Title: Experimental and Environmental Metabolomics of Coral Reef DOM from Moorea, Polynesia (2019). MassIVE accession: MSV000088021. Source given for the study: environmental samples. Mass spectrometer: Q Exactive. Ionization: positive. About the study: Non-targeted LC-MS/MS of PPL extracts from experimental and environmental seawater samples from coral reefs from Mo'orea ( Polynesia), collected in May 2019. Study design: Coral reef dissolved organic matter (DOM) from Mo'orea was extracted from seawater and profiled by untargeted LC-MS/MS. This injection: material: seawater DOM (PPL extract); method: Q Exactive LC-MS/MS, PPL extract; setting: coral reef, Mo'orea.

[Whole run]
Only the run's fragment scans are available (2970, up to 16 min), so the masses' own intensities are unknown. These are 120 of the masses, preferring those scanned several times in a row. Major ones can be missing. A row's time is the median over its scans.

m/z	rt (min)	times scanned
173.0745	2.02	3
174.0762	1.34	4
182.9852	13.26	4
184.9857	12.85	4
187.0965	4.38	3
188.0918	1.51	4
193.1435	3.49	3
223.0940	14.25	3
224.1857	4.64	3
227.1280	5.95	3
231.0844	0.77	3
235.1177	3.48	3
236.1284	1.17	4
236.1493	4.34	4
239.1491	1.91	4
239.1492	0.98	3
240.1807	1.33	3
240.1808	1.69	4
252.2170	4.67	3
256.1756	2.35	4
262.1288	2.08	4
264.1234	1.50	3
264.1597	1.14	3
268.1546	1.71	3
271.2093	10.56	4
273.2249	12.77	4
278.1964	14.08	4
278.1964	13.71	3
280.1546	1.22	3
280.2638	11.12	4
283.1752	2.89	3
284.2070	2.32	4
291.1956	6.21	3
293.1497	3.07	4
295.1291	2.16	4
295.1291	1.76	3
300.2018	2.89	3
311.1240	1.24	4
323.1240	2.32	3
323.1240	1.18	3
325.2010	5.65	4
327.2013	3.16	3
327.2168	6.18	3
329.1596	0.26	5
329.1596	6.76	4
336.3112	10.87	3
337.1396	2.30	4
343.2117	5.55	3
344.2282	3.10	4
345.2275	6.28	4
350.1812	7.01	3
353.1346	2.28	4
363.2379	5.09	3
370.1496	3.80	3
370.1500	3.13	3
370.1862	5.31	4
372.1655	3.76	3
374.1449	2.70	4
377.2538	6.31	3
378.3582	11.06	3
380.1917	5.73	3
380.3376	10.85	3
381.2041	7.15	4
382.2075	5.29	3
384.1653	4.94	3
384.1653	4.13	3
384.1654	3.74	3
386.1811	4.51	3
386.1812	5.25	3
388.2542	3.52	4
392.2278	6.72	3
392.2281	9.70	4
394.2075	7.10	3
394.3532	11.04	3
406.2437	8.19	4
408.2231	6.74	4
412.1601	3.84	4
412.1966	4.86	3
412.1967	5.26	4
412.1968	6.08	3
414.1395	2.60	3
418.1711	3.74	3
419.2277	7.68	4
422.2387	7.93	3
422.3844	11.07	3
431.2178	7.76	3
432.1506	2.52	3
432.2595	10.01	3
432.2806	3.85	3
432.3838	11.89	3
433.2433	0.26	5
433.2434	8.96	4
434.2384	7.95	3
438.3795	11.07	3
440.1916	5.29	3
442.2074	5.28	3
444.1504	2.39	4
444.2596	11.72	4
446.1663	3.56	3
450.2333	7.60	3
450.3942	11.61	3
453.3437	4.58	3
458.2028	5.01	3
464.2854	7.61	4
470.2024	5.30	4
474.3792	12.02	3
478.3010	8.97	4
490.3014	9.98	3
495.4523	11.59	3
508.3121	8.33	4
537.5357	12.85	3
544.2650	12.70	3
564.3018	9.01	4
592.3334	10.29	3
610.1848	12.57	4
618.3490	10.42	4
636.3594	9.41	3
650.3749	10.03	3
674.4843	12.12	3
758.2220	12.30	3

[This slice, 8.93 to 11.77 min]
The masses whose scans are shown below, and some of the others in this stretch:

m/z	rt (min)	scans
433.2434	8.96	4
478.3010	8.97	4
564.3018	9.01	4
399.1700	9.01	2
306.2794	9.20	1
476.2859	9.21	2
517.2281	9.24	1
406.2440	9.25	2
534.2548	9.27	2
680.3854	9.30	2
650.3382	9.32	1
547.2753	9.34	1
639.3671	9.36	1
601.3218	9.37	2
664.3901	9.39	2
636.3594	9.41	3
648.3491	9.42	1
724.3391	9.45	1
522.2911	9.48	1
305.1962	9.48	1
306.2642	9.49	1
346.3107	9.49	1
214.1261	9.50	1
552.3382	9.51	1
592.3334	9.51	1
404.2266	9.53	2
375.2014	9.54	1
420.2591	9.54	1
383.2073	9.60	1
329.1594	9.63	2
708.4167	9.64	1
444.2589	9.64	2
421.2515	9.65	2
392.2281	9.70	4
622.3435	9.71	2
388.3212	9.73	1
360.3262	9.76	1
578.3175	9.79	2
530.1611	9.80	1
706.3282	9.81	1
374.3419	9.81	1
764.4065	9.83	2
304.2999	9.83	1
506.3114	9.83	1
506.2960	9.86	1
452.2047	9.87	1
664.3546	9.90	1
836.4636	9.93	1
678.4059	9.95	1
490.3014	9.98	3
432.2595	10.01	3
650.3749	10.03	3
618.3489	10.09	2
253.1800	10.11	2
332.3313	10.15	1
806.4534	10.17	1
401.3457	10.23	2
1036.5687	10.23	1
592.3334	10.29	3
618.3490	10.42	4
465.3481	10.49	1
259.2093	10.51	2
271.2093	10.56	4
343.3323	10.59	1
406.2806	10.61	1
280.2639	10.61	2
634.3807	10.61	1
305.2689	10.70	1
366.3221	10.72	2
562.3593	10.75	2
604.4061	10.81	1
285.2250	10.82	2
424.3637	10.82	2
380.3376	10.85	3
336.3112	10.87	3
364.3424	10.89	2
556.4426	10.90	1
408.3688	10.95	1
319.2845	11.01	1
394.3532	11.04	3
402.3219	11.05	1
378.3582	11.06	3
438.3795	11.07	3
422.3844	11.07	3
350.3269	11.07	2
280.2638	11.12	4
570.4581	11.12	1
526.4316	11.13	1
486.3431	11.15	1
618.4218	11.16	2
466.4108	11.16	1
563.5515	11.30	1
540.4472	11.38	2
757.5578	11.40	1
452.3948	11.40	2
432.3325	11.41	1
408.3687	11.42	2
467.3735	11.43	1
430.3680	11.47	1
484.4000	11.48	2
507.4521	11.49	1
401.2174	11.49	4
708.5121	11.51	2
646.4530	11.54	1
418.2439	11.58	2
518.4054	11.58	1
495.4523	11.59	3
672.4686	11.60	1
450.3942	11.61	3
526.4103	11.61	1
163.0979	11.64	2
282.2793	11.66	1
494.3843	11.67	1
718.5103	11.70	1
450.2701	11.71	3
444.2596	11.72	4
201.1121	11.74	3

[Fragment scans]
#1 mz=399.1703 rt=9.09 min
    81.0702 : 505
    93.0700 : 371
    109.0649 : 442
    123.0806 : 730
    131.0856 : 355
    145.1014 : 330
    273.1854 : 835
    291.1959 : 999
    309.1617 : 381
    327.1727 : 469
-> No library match. No confident formula. Fragments with one fitting formula: 145.1014 C11H13+, 131.0856 C10H11+, 123.0806 C8H11O+, 109.0649 C7H9O+, 93.0700 C7H9+, 81.0702 C6H9+.

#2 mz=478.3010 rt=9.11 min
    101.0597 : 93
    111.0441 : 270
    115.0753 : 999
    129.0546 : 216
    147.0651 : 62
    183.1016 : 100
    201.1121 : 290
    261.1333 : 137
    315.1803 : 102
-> C23H44NO9+; most likely C23H40O9 as [M+NH4]+. No structure assigned.
Assigned peaks:
315.1803 C16H27O6+ (loss of C7H17NO3)
261.1333 C12H21O6+
201.1121 C10H17O4+
183.1016 C10H15O3+
115.0753 C6H11O2+
111.0441 C6H7O2+
101.0597 C5H9O2+

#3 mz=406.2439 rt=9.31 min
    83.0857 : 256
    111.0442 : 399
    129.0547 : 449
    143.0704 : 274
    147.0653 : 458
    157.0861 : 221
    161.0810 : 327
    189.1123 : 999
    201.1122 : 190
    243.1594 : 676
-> Tentatively 6-[7-(5-carboxypentanoyloxy)heptoxy]-6-oxohexanoic acid, O=C(O)CCCCC(=O)OCCCCCCCOC(=O)CCCCC(=O)O or a related isomer (C19H32O8, [M+NH4]+). Likely class: Carboxylic acids and derivatives.
Assigned peaks:
243.1594 C13H23O4+ (loss of C6H13NO4)
201.1122 C10H17O4+
189.1123 C9H17O4+
161.0810 C7H13O4+
157.0861 C8H13O3+
143.0704 C7H11O3+
111.0442 C6H7O2+
83.0857 C6H11+

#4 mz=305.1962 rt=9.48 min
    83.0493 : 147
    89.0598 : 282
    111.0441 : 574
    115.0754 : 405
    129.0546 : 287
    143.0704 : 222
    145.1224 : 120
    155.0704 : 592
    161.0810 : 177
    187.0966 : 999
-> C15H29O6+; most likely C15H28O6 as [M+H]+. No structure assigned. Likely class: Fatty Acyls.
Assigned peaks:
187.0966 C9H15O4+ (loss of C6H14O2)
161.0810 C7H13O4+ (loss of C8H16O2)
155.0704 C8H11O3+
145.1224 C8H17O2+ (loss of C7H12O4)
143.0704 C7H11O3+ (loss of C8H18O3)
115.0754 C6H11O2+ (loss of C9H18O4)
111.0441 C6H7O2+
89.0598 C4H9O2+
83.0493 C5H7O+

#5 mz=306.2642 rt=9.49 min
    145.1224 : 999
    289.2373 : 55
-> Tentative composition C16H36NO4+.
Assigned peaks:
289.2373 C16H33O4+ (loss of NH3)
145.1224 C8H17O2+ (loss of C8H19NO2)

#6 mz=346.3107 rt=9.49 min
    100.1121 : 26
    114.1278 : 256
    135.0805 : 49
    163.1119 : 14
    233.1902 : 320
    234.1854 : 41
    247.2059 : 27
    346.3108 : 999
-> C23H40NO+; most likely C23H39NO as [M+H]+. No structure assigned.
Assigned peaks:
346.3108 precursor
247.2059 C17H27O+ (loss of C6H13N)
234.1854 C15H24NO+ (loss of C8H16)
233.1902 C16H25O+ (loss of C7H15N)
163.1119 C11H15O+ (loss of C12H25N)
135.0805 C9H11O+
114.1278 C7H16N+
100.1121 C6H14N+

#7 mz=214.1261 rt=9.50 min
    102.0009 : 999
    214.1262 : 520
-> Octhilinone, CCCCCCCCn1sccc1=O; C11H19NOS, [M+H]+. No standard was run.
Structure candidates for C11H19NOS [M+H]+, most likely first:
Octhilinone, CCCCCCCCn1sccc1=O, p=94%
not listed, p=6%
Assigned peaks:
214.1262 precursor
102.0009 C3H4NOS+ (loss of C8H16)

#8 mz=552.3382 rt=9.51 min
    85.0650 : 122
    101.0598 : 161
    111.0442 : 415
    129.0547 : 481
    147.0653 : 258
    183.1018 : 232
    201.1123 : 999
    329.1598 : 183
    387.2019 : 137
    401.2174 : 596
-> C26H50NO11+; most likely C26H46O11 as [M+NH4]+. No structure assigned.
Assigned peaks:
201.1123 C10H17O4+
183.1018 C10H15O3+
111.0442 C6H7O2+
101.0598 C5H9O2+
85.0650 C5H9O+

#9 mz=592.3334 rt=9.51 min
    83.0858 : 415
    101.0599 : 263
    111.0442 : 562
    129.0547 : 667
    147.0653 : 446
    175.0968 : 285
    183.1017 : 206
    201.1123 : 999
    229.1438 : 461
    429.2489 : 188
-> C28H50NO12+; most likely C28H46O12 as [M+NH4]+. No structure assigned. Likely class: Carboxylic acids and derivatives.
Structure candidates for C28H46O12 [M+NH4]+, most likely first:
O=C(O)CCCCCCC(=O)OCCCCOC(=O)CCCCC(=O)OCCCCOC(=O)CCCCC(=O)O (in silico), p=8%
O=C(O)CCCCC(=O)OCCCCOC(=O)CCCCCCC(=O)OCCCCOC(=O)CCCCC(=O)O (in silico), p=3%
not listed, p=89%
Assigned peaks:
429.2489 C22H37O8+ (loss of C6H13NO4)
229.1438 C12H21O4+
201.1123 C10H17O4+
183.1017 C10H15O3+
175.0968 C8H15O4+
111.0442 C6H7O2+
101.0599 C5H9O2+
83.0858 C6H11+

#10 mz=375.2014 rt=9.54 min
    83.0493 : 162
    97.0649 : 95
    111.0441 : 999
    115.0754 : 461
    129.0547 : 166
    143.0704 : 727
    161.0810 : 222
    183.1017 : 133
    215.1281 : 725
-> The ion is C18H31O8+.
Assigned peaks:
215.1281 C11H19O4+ (loss of C7H12O4)
183.1017 C10H15O3+ (loss of C8H16O5)
161.0810 C7H13O4+
143.0704 C7H11O3+
115.0754 C6H11O2+
111.0441 C6H7O2+
97.0649 C6H9O+
83.0493 C5H7O+

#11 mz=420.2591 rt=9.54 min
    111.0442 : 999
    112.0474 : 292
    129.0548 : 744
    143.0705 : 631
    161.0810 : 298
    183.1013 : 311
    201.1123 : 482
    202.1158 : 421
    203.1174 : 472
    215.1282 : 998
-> C20H38NO8+; most likely C20H34O8 as [M+NH4]+. No structure assigned.
Assigned peaks:
215.1282 C11H19O4+
201.1123 C10H17O4+
183.1013 C10H15O3+
161.0810 C7H13O4+
143.0705 C7H11O3+
111.0442 C6H7O2+

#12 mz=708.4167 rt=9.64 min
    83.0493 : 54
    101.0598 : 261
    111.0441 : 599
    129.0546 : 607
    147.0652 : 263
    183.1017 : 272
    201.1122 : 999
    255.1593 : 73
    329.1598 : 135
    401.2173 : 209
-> C34H62NO14+; most likely C34H58O14 as [M+NH4]+. No structure assigned.
Structure candidates for C34H58O14 [M+NH4]+, most likely first:
O=C(CCCCC(=O)OCCCCOC(=O)CCCCC(=O)OCCCCOC(=O)CCCCC(=O)OCCCCO)OCCCCO (in silico), p=14%
not listed, p=86%
Assigned peaks:
401.2173 C20H33O8+
329.1598 C16H25O7+
255.1593 C14H23O4+
201.1122 C10H17O4+
183.1017 C10H15O3+
111.0441 C6H7O2+
101.0598 C5H9O2+
83.0493 C5H7O+

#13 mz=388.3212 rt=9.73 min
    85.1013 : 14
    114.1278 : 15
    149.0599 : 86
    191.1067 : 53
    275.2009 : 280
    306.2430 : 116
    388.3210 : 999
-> The ion is C25H42NO2+.
Assigned peaks:
388.3210 precursor
306.2430 C19H32NO2+ (loss of C6H10)
275.2009 C18H27O2+ (loss of C7H15N)
191.1067 C12H15O2+ (loss of C13H27N)
149.0599 C9H9O2+
114.1278 C7H16N+
85.1013 C6H13+

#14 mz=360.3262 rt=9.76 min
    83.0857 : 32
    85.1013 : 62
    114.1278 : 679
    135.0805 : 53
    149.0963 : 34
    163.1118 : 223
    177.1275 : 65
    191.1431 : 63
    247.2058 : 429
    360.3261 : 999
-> C24H42NO+; most likely C24H41NO as [M+H]+. No structure assigned.
Assigned peaks:
360.3261 precursor
247.2058 C17H27O+ (loss of C7H15N)
191.1431 C13H19O+ (loss of C11H23N)
177.1275 C12H17O+ (loss of C12H25N)
163.1118 C11H15O+ (loss of C13H27N)
149.0963 C10H13O+
135.0805 C9H11O+
114.1278 C7H16N+
85.1013 C6H13+
83.0857 C6H11+

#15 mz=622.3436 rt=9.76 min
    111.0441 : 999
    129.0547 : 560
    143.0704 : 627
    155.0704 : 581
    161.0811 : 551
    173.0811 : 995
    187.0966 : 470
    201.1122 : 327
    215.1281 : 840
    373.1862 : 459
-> C29H52NO13+; most likely C29H48O13 as [M+NH4]+. No structure assigned.
Assigned peaks:
373.1862 C18H29O8+
215.1281 C11H19O4+
201.1122 C10H17O4+
187.0966 C9H15O4+
173.0811 C8H13O4+
161.0811 C7H13O4+
155.0704 C8H11O3+
143.0704 C7H11O3+
111.0441 C6H7O2+

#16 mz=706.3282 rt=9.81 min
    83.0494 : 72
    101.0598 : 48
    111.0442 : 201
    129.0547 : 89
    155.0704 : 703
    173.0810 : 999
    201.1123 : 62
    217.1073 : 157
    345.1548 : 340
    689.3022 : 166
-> C32H52NO16+; most likely C32H48O16 as [M+NH4]+. No structure assigned.
Structure candidates for C32H48O16 [M+NH4]+, most likely first:
O=C1CCCCC(=O)OCCOC(=O)CCCCC(=O)OCCOC(=O)CCCCC(=O)OCCOC(=O)CCCCC(=O)OCCO1 (in silico), p=16%
CC1CC(=O)OC(C)CC(=O)OC(C)CC(=O)OC(C)CC(=O)OC(C)CC(=O)OC(C)CC(=O)OC(C)CC(=O)OC(C)CC(=O)O1, p=3%
not listed, p=81%
Assigned peaks:
689.3022 C32H49O16+ (loss of NH3)
345.1548 C16H25O8+
217.1073 C10H17O5+
201.1123 C10H17O4+
173.0810 C8H13O4+
155.0704 C8H11O3+
111.0442 C6H7O2+
101.0598 C5H9O2+
83.0494 C5H7O+

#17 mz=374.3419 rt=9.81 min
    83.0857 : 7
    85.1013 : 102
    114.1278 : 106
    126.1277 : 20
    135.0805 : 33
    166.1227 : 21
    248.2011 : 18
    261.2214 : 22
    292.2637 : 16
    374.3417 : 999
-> C25H44NO+; most likely C25H43NO as [M+H]+. No structure assigned. Likely class: Benzene and substituted derivatives.
Assigned peaks:
374.3417 precursor
292.2637 C19H34NO+ (loss of C6H10)
261.2214 C18H29O+ (loss of C7H15N)
248.2011 C16H26NO+ (loss of C9H18)
166.1227 C10H16NO+
135.0805 C9H11O+
126.1277 C8H16N+
114.1278 C7H16N+
85.1013 C6H13+
83.0857 C6H11+

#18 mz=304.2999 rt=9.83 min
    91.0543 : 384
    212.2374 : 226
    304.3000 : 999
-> Benzododecinium, CCCCCCCCCCCC[N+](C)(C)Cc1ccccc1 or a close isomer (C21H38N, [M]+). Likely class: Benzene and substituted derivatives.
Assigned peaks:
304.3000 precursor
212.2374 C14H30N+ (loss of C7H8)
91.0543 C7H7+

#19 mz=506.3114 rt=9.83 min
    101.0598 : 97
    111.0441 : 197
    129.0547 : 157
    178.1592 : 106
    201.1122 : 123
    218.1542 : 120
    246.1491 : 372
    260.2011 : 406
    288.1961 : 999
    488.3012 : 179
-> C28H44NO7+; most likely C28H43NO7 as [M+H]+. No structure assigned.
Assigned peaks:
488.3012 C28H42NO6+ (loss of H2O)
288.1961 C18H26NO2+
260.2011 C17H26NO+
246.1491 C15H20NO2+
218.1542 C14H20NO+
201.1122 C10H17O4+
178.1592 C12H20N+
111.0441 C6H7O2+
101.0598 C5H9O2+

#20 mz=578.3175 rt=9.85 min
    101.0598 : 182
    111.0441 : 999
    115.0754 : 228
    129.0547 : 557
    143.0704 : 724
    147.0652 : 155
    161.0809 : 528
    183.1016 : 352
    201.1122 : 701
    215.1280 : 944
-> C27H48NO12+; most likely C27H44O12 as [M+NH4]+. No structure assigned. Likely class: Carboxylic acids and derivatives.
Structure candidates for C27H44O12 [M+NH4]+, most likely first:
COC(=O)CCCCC(=O)OCCCCOC(=O)CCCCC(=O)OCCCCOC(=O)CCCCC(=O)O (in silico), p=15%
not listed, p=85%
Assigned peaks:
215.1280 C11H19O4+
201.1122 C10H17O4+
183.1016 C10H15O3+
161.0809 C7H13O4+
143.0704 C7H11O3+
115.0754 C6H11O2+
111.0441 C6H7O2+
101.0598 C5H9O2+

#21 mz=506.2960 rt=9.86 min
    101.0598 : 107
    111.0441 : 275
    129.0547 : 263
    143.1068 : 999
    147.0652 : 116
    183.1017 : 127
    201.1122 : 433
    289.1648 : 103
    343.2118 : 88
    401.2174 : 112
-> C24H44NO10+; most likely C24H40O10 as [M+NH4]+. No structure assigned. Likely class: Carboxylic acids and derivatives.
Assigned peaks:
401.2174 C20H33O8+ (loss of C4H11NO2)
343.2118 C18H31O6+ (loss of C6H13NO4)
289.1648 C14H25O6+
201.1122 C10H17O4+
183.1017 C10H15O3+
143.1068 C8H15O2+
111.0441 C6H7O2+
101.0598 C5H9O2+

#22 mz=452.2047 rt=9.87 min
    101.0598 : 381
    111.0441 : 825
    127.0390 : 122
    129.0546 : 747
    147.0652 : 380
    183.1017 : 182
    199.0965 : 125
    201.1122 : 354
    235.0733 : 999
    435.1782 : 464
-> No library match. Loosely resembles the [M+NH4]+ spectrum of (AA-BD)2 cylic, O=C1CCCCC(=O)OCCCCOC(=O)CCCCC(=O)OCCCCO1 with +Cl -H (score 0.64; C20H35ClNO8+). Ranked ion formulas (unconfirmed): C19H35NO9P+, score 0.24; C24H31NNaO6+, score 0.13. Losses from the precursor: NH3 to 435.1782. Fragments with one fitting formula: 127.0390 C6H7O3+, 111.0441 C6H7O2+, 101.0598 C5H9O2+.

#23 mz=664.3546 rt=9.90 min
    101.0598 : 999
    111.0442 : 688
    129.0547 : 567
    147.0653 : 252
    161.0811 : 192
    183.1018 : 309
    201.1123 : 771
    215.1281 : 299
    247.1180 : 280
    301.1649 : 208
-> C31H54NO14+; most likely C31H50O14 as [M+NH4]+. No structure assigned. Likely class: Carboxylic acids and derivatives.
Assigned peaks:
301.1649 C15H25O6+
247.1180 C11H19O6+
215.1281 C11H19O4+
201.1123 C10H17O4+
183.1018 C10H15O3+
161.0811 C7H13O4+
111.0442 C6H7O2+
101.0598 C5H9O2+

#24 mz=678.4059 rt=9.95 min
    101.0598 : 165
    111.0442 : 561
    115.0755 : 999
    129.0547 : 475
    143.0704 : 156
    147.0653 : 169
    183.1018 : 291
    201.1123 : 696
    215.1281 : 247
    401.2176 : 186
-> C33H60NO13+; most likely C33H56O13 as [M+NH4]+. No structure assigned.
Assigned peaks:
401.2176 C20H33O8+
215.1281 C11H19O4+
201.1123 C10H17O4+
183.1018 C10H15O3+
143.0704 C7H11O3+
115.0755 C6H11O2+
111.0442 C6H7O2+
101.0598 C5H9O2+

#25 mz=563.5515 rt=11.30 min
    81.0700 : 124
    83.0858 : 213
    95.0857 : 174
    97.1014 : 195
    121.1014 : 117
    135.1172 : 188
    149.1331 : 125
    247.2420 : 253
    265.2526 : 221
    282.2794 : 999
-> The ion is C36H71N2O2+. Likely class: Fatty Acyls.
Assigned peaks:
282.2794 C18H36NO+
265.2526 C18H33O+
247.2420 C18H31+
149.1331 C11H17+
135.1172 C10H15+
121.1014 C9H13+
97.1014 C7H13+
95.0857 C7H11+
83.0858 C6H11+
81.0700 C6H9+

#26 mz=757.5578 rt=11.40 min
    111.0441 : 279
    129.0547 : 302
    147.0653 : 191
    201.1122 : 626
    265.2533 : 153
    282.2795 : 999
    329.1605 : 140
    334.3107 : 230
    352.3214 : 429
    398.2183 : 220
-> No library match. Ranked ion formulas (unconfirmed): C41H77N2O10+, score 0.62. Assuming C41H77N2O10+: fragments: 398.2183 C20H32NO7+, 352.3214 C22H42NO2+, 334.3107 C22H40NO+, 329.1605 C16H25O7+, 282.2795 C18H36NO+, 265.2533 C18H33O+, 201.1122 C10H17O4+, 111.0441 C6H7O2+.

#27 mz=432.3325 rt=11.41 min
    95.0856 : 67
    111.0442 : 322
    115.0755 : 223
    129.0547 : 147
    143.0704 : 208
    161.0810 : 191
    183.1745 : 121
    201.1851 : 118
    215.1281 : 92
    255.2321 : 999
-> C23H46NO6+; most likely C23H42O6 as [M+NH4]+. No structure assigned.
Assigned peaks:
255.2321 C16H31O2+ (loss of C7H15NO4)
215.1281 C11H19O4+
201.1851 C12H25O2+
183.1745 C12H23O+
161.0810 C7H13O4+
143.0704 C7H11O3+
115.0755 C6H11O2+
111.0442 C6H7O2+
95.0856 C7H11+

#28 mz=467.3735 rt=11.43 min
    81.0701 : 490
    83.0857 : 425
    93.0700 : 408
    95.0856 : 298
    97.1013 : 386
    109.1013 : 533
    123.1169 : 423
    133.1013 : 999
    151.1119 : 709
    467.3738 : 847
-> The ion is C28H51O5+.
Assigned peaks:
467.3738 precursor
151.1119 C10H15O+
133.1013 C10H13+
123.1169 C9H15+
109.1013 C8H13+
97.1013 C7H13+
95.0856 C7H11+
93.0700 C7H9+
83.0857 C6H11+
81.0701 C6H9+

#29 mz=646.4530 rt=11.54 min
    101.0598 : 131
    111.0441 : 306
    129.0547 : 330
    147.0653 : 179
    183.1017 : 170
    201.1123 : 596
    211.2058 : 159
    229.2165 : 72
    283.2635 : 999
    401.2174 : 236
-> C34H64NO10+; most likely C34H60O10 as [M+NH4]+. No structure assigned.
Assigned peaks:
401.2174 C20H33O8+
283.2635 C18H35O2+
229.2165 C14H29O2+
211.2058 C14H27O+
201.1123 C10H17O4+
183.1017 C10H15O3+
111.0441 C6H7O2+
101.0598 C5H9O2+

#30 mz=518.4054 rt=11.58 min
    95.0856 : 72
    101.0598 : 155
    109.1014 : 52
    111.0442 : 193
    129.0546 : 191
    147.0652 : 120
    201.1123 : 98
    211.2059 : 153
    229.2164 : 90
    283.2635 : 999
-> C28H56NO7+; most likely C28H52O7 as [M+NH4]+. No structure assigned.
Assigned peaks:
283.2635 C18H35O2+
229.2164 C14H29O2+
211.2059 C14H27O+
201.1123 C10H17O4+
111.0442 C6H7O2+
109.1014 C8H13+
101.0598 C5H9O2+
95.0856 C7H11+

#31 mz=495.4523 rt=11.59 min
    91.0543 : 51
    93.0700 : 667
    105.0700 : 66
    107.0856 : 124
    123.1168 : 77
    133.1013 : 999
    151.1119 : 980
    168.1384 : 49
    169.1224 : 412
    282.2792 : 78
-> The ion is C30H59N2O3+. Another ion of the same compound would help confirm this.
Assigned peaks:
282.2792 C18H36NO+
169.1224 C10H17O2+
168.1384 C10H18NO+
151.1119 C10H15O+
133.1013 C10H13+
123.1168 C9H15+
107.0856 C8H11+
105.0700 C8H9+
93.0700 C7H9+
91.0543 C7H7+

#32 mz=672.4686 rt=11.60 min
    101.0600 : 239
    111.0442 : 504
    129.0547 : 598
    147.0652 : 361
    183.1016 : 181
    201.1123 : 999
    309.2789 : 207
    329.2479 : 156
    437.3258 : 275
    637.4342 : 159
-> Tentative composition C36H66NO10+.
Assigned peaks:
437.3258 C26H45O5+
329.2479 C22H33O2+
309.2789 C20H37O2+
201.1123 C10H17O4+
183.1016 C10H15O3+
111.0442 C6H7O2+
101.0600 C5H9O2+

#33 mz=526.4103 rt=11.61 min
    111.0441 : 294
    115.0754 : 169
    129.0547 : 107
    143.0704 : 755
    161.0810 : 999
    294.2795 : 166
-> The ion is C30H56NO6+. Another ion of the same compound would help confirm this.
Assigned peaks:
294.2795 C19H36NO+
161.0810 C7H13O4+
143.0704 C7H11O3+
115.0754 C6H11O2+
111.0441 C6H7O2+

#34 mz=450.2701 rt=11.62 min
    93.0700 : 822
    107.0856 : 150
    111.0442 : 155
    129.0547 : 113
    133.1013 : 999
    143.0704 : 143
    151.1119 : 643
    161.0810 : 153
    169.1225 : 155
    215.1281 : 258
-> C21H40NO9+; most likely C21H36O9 as [M+NH4]+. No structure assigned.
Assigned peaks:
215.1281 C11H19O4+
169.1225 C10H17O2+
161.0810 C7H13O4+
151.1119 C10H15O+
143.0704 C7H11O3+
133.1013 C10H13+
111.0442 C6H7O2+
107.0856 C8H11+
93.0700 C7H9+

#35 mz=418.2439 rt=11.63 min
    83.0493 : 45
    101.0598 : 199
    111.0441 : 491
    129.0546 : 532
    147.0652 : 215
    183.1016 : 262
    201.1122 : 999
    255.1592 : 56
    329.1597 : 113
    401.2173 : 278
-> Formula C20H32O8, ion [M+NH4]+. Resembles (AA-BD)2 cylic (O=C1CCCCC(=O)OCCCCOC(=O)CCCCC(=O)OCCCCO1) but not peak for peak; possibly an isomer.
Assigned peaks:
401.2173 C20H33O8+ (loss of NH3)
255.1592 C14H23O4+ (loss of C6H13NO4)
201.1122 C10H17O4+
183.1016 C10H15O3+
111.0441 C6H7O2+
101.0598 C5H9O2+
83.0493 C5H7O+

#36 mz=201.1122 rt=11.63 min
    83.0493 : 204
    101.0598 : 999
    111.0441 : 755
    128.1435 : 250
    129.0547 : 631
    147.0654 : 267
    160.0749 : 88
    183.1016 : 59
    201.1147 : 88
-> The ion is C10H17O4+. May be an in-source fragment.
Assigned peaks:
201.1147 precursor
183.1016 C10H15O3+ (loss of H2O)
111.0441 C6H7O2+ (loss of C4H10O2)
101.0598 C5H9O2+ (loss of C5H8O2)
83.0493 C5H7O+ (loss of C5H10O3)

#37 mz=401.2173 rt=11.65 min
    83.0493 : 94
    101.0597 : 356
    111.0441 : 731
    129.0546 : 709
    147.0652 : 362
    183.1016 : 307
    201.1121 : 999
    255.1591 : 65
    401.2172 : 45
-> The ion is C20H33O8+. Likely class: Carboxylic acids and derivatives.
Assigned peaks:
401.2172 precursor
255.1591 C14H23O4+ (loss of C6H10O4)
201.1121 C10H17O4+
183.1016 C10H15O3+
111.0441 C6H7O2+
101.0597 C5H9O2+
83.0493 C5H7O+

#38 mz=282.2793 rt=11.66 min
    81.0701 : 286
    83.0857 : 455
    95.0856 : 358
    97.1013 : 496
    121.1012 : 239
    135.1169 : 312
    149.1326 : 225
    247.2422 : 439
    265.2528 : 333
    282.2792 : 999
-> The ion is C18H36NO+. Likely class: Fatty Acyls.
Assigned peaks:
282.2792 precursor
265.2528 C18H33O+ (loss of NH3)
247.2422 C18H31+ (loss of H2O + NH3)
149.1326 C11H17+
135.1169 C10H15+
121.1012 C9H13+
97.1013 C7H13+ (loss of C11H23NO)
95.0856 C7H11+ (loss of C11H25NO)
83.0857 C6H11+ (loss of C12H25NO)
81.0701 C6H9+

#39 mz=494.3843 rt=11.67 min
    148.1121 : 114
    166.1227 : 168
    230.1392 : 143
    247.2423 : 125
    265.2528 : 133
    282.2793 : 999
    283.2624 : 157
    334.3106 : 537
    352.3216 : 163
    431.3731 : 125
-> Tentative composition C29H52NO5+.
Assigned peaks:
352.3216 C22H42NO2+ (loss of C7H10O3)
334.3106 C22H40NO+ (loss of C7H12O4)
282.2793 C18H36NO+
265.2528 C18H33O+
247.2423 C18H31+
230.1392 C11H20NO4+
166.1227 C10H16NO+
148.1121 C10H14N+

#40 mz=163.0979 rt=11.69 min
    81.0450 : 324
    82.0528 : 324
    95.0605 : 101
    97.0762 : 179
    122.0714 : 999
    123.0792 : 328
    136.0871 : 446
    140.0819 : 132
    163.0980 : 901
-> The ion is C8H11N4+.
Assigned peaks:
163.0980 precursor
136.0871 C7H10N3+ (loss of HCN)
123.0792 C6H9N3+•
122.0714 C6H8N3+ (loss of C2H3N)
97.0762 C5H9N2+ (loss of C3H2N2)
95.0605 C5H7N2+ (loss of C3H4N2)
81.0450 C4H5N2+ (loss of C4H6N2)

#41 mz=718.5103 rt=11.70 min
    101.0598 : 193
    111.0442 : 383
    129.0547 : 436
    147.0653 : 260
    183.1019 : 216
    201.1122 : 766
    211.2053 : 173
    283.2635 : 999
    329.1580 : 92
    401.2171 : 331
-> Tentative composition C38H72NO11+.
Assigned peaks:
401.2171 C20H33O8+
283.2635 C18H35O2+
211.2053 C14H27O+
201.1122 C10H17O4+
183.1019 C10H15O3+
111.0442 C6H7O2+
101.0598 C5H9O2+

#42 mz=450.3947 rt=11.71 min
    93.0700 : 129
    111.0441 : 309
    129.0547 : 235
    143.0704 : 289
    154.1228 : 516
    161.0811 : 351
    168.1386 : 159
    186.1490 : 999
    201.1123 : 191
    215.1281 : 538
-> C28H52NO3+; most likely C28H51NO3 as [M+H]+. No structure assigned.
Assigned peaks:
186.1490 C10H20NO2+
168.1386 C10H18NO+
154.1228 C9H16NO+
143.0704 C7H11O3+
111.0441 C6H7O2+
93.0700 C7H9+

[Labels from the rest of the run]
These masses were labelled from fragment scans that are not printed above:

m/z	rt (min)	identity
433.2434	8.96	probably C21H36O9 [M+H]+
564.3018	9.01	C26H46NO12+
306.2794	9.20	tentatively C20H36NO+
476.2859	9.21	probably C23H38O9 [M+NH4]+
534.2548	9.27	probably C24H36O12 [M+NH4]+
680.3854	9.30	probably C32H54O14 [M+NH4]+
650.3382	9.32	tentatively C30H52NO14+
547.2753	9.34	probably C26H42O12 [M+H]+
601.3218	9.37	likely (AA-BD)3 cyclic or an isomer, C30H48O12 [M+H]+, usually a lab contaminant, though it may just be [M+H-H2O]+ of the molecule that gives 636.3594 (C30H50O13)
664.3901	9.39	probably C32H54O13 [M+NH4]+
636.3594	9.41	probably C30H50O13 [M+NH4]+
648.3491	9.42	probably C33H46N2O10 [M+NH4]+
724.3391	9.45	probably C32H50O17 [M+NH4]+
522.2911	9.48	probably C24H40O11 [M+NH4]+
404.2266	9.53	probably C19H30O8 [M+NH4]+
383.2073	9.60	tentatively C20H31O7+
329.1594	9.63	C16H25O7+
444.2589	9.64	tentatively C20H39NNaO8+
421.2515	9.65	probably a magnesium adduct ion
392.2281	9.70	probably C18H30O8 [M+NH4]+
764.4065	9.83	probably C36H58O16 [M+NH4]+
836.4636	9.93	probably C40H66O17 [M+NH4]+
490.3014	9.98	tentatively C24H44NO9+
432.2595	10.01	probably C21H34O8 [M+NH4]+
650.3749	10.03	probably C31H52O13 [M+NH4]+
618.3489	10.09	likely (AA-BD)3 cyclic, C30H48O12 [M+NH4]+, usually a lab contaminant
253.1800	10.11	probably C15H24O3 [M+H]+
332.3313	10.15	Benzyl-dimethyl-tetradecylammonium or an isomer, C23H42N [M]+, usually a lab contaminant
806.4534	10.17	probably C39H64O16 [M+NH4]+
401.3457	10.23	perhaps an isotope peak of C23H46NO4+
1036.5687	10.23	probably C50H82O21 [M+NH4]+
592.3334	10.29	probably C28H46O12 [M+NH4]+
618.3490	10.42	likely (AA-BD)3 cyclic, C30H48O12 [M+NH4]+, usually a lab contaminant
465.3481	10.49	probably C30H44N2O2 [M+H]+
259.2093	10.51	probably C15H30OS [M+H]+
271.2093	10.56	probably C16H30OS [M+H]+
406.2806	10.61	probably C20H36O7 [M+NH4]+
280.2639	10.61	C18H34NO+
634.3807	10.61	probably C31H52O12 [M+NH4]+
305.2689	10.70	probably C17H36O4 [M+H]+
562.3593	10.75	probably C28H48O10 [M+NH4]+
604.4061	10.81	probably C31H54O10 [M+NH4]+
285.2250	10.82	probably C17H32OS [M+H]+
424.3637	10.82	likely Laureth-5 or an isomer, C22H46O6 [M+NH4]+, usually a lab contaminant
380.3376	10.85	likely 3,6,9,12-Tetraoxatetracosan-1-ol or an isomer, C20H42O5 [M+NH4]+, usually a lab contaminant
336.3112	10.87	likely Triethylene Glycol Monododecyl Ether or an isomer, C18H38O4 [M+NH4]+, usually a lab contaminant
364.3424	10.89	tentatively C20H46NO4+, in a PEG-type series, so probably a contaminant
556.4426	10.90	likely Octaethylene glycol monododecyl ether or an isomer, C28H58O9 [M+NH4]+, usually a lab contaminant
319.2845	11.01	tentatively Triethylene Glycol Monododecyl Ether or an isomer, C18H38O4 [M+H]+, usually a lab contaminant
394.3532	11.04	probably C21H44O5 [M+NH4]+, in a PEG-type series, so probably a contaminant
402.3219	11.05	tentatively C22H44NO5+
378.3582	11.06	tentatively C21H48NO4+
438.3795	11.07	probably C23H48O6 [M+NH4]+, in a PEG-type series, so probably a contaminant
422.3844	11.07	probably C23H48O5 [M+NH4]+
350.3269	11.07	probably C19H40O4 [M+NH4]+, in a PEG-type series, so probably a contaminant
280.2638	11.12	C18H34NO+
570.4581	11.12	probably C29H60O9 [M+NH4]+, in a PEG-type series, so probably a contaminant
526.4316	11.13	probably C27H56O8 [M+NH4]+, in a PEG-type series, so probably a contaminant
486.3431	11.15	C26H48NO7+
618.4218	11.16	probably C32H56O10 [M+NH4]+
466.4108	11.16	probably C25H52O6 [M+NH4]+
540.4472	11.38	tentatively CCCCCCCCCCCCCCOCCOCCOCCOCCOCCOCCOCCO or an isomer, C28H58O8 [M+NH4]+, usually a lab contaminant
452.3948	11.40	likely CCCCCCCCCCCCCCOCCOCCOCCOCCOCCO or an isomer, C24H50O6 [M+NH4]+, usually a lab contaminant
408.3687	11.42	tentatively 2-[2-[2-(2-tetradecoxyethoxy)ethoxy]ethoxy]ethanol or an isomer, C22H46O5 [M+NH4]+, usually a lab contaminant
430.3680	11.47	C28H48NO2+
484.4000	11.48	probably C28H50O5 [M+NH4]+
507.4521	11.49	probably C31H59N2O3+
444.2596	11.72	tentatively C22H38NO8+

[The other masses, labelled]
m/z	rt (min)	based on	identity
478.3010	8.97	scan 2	probably C23H40O9 [M+NH4]+
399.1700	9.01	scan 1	unlabelled
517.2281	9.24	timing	probably [M+H]+ of the molecule that gives 534.2548 (C24H36O12)
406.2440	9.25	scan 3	tentatively 6-[7-(5-carboxypentanoyloxy)heptoxy]-6-oxohexanoic acid or an isomer, C19H32O8 [M+NH4]+, usually a lab contaminant
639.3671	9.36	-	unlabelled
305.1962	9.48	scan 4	probably C15H28O6 [M+H]+
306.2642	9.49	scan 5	tentatively C16H36NO4+
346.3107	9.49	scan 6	probably C23H39NO [M+H]+
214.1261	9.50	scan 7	Octhilinone, C11H19NOS [M+H]+, usually a lab contaminant
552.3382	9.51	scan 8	probably C26H46O11 [M+NH4]+
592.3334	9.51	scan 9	probably C28H46O12 [M+NH4]+
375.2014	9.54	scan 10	C18H31O8+
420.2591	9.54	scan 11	probably C20H34O8 [M+NH4]+
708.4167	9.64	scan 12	probably C34H58O14 [M+NH4]+
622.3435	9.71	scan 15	probably C29H48O13 [M+NH4]+
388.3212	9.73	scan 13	C25H42NO2+
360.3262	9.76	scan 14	probably C24H41NO [M+H]+
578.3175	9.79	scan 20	probably C27H44O12 [M+NH4]+
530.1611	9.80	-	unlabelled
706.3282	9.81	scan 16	probably C32H48O16 [M+NH4]+
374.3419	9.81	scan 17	probably C25H43NO [M+H]+
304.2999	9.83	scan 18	Benzododecinium or an isomer, C21H38N [M]+, usually a lab contaminant
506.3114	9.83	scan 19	probably C28H43NO7 [M+H]+
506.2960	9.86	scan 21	probably C24H40O10 [M+NH4]+
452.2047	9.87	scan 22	unlabelled
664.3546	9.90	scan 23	probably C31H50O14 [M+NH4]+
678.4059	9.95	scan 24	probably C33H56O13 [M+NH4]+
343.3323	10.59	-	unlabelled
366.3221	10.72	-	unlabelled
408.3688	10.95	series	probably an ethoxylated polymer, in a series 44.026 Da apart in neutral mass
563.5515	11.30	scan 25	C36H71N2O2+
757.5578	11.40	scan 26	unlabelled
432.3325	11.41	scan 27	probably C23H42O6 [M+NH4]+
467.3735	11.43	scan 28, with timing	probably [M+H]+ of the molecule that gives 484.4000 (C28H50O5)
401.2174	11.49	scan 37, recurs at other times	C20H33O8+ (perhaps background, or a peak's tail)
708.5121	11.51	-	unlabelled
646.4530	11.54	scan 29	probably C34H60O10 [M+NH4]+
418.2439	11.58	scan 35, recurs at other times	tentatively (AA-BD)2 cylic or an isomer, C20H32O8 [M+NH4]+, usually a lab contaminant (perhaps background, or a peak's tail)
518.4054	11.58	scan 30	probably C28H52O7 [M+NH4]+
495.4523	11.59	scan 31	probably C30H59N2O3+
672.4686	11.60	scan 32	tentatively C36H66NO10+
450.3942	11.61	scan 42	probably C28H51NO3 [M+H]+
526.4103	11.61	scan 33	probably C30H56NO6+
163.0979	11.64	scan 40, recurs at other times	C8H11N4+ (perhaps background, or a peak's tail)
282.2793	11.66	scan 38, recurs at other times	C18H36NO+ (perhaps background, or a peak's tail)
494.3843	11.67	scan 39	tentatively C29H52NO5+
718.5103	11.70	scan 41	tentatively C38H72NO11+
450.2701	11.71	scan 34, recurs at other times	probably C21H36O9 [M+NH4]+ (perhaps background, or a peak's tail)
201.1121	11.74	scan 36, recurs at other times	C10H17O4+ (perhaps background, or a peak's tail)

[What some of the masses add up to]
- At 9.27 min, 2 masses probably come from one molecule, C24H36O12: 534.2548 [M+NH4]+ and 517.2281 [M+H]+.
- At 11.48 min, 2 masses probably come from one molecule, C28H50O5: 484.4000 [M+NH4]+ and 467.3735 [M+H]+.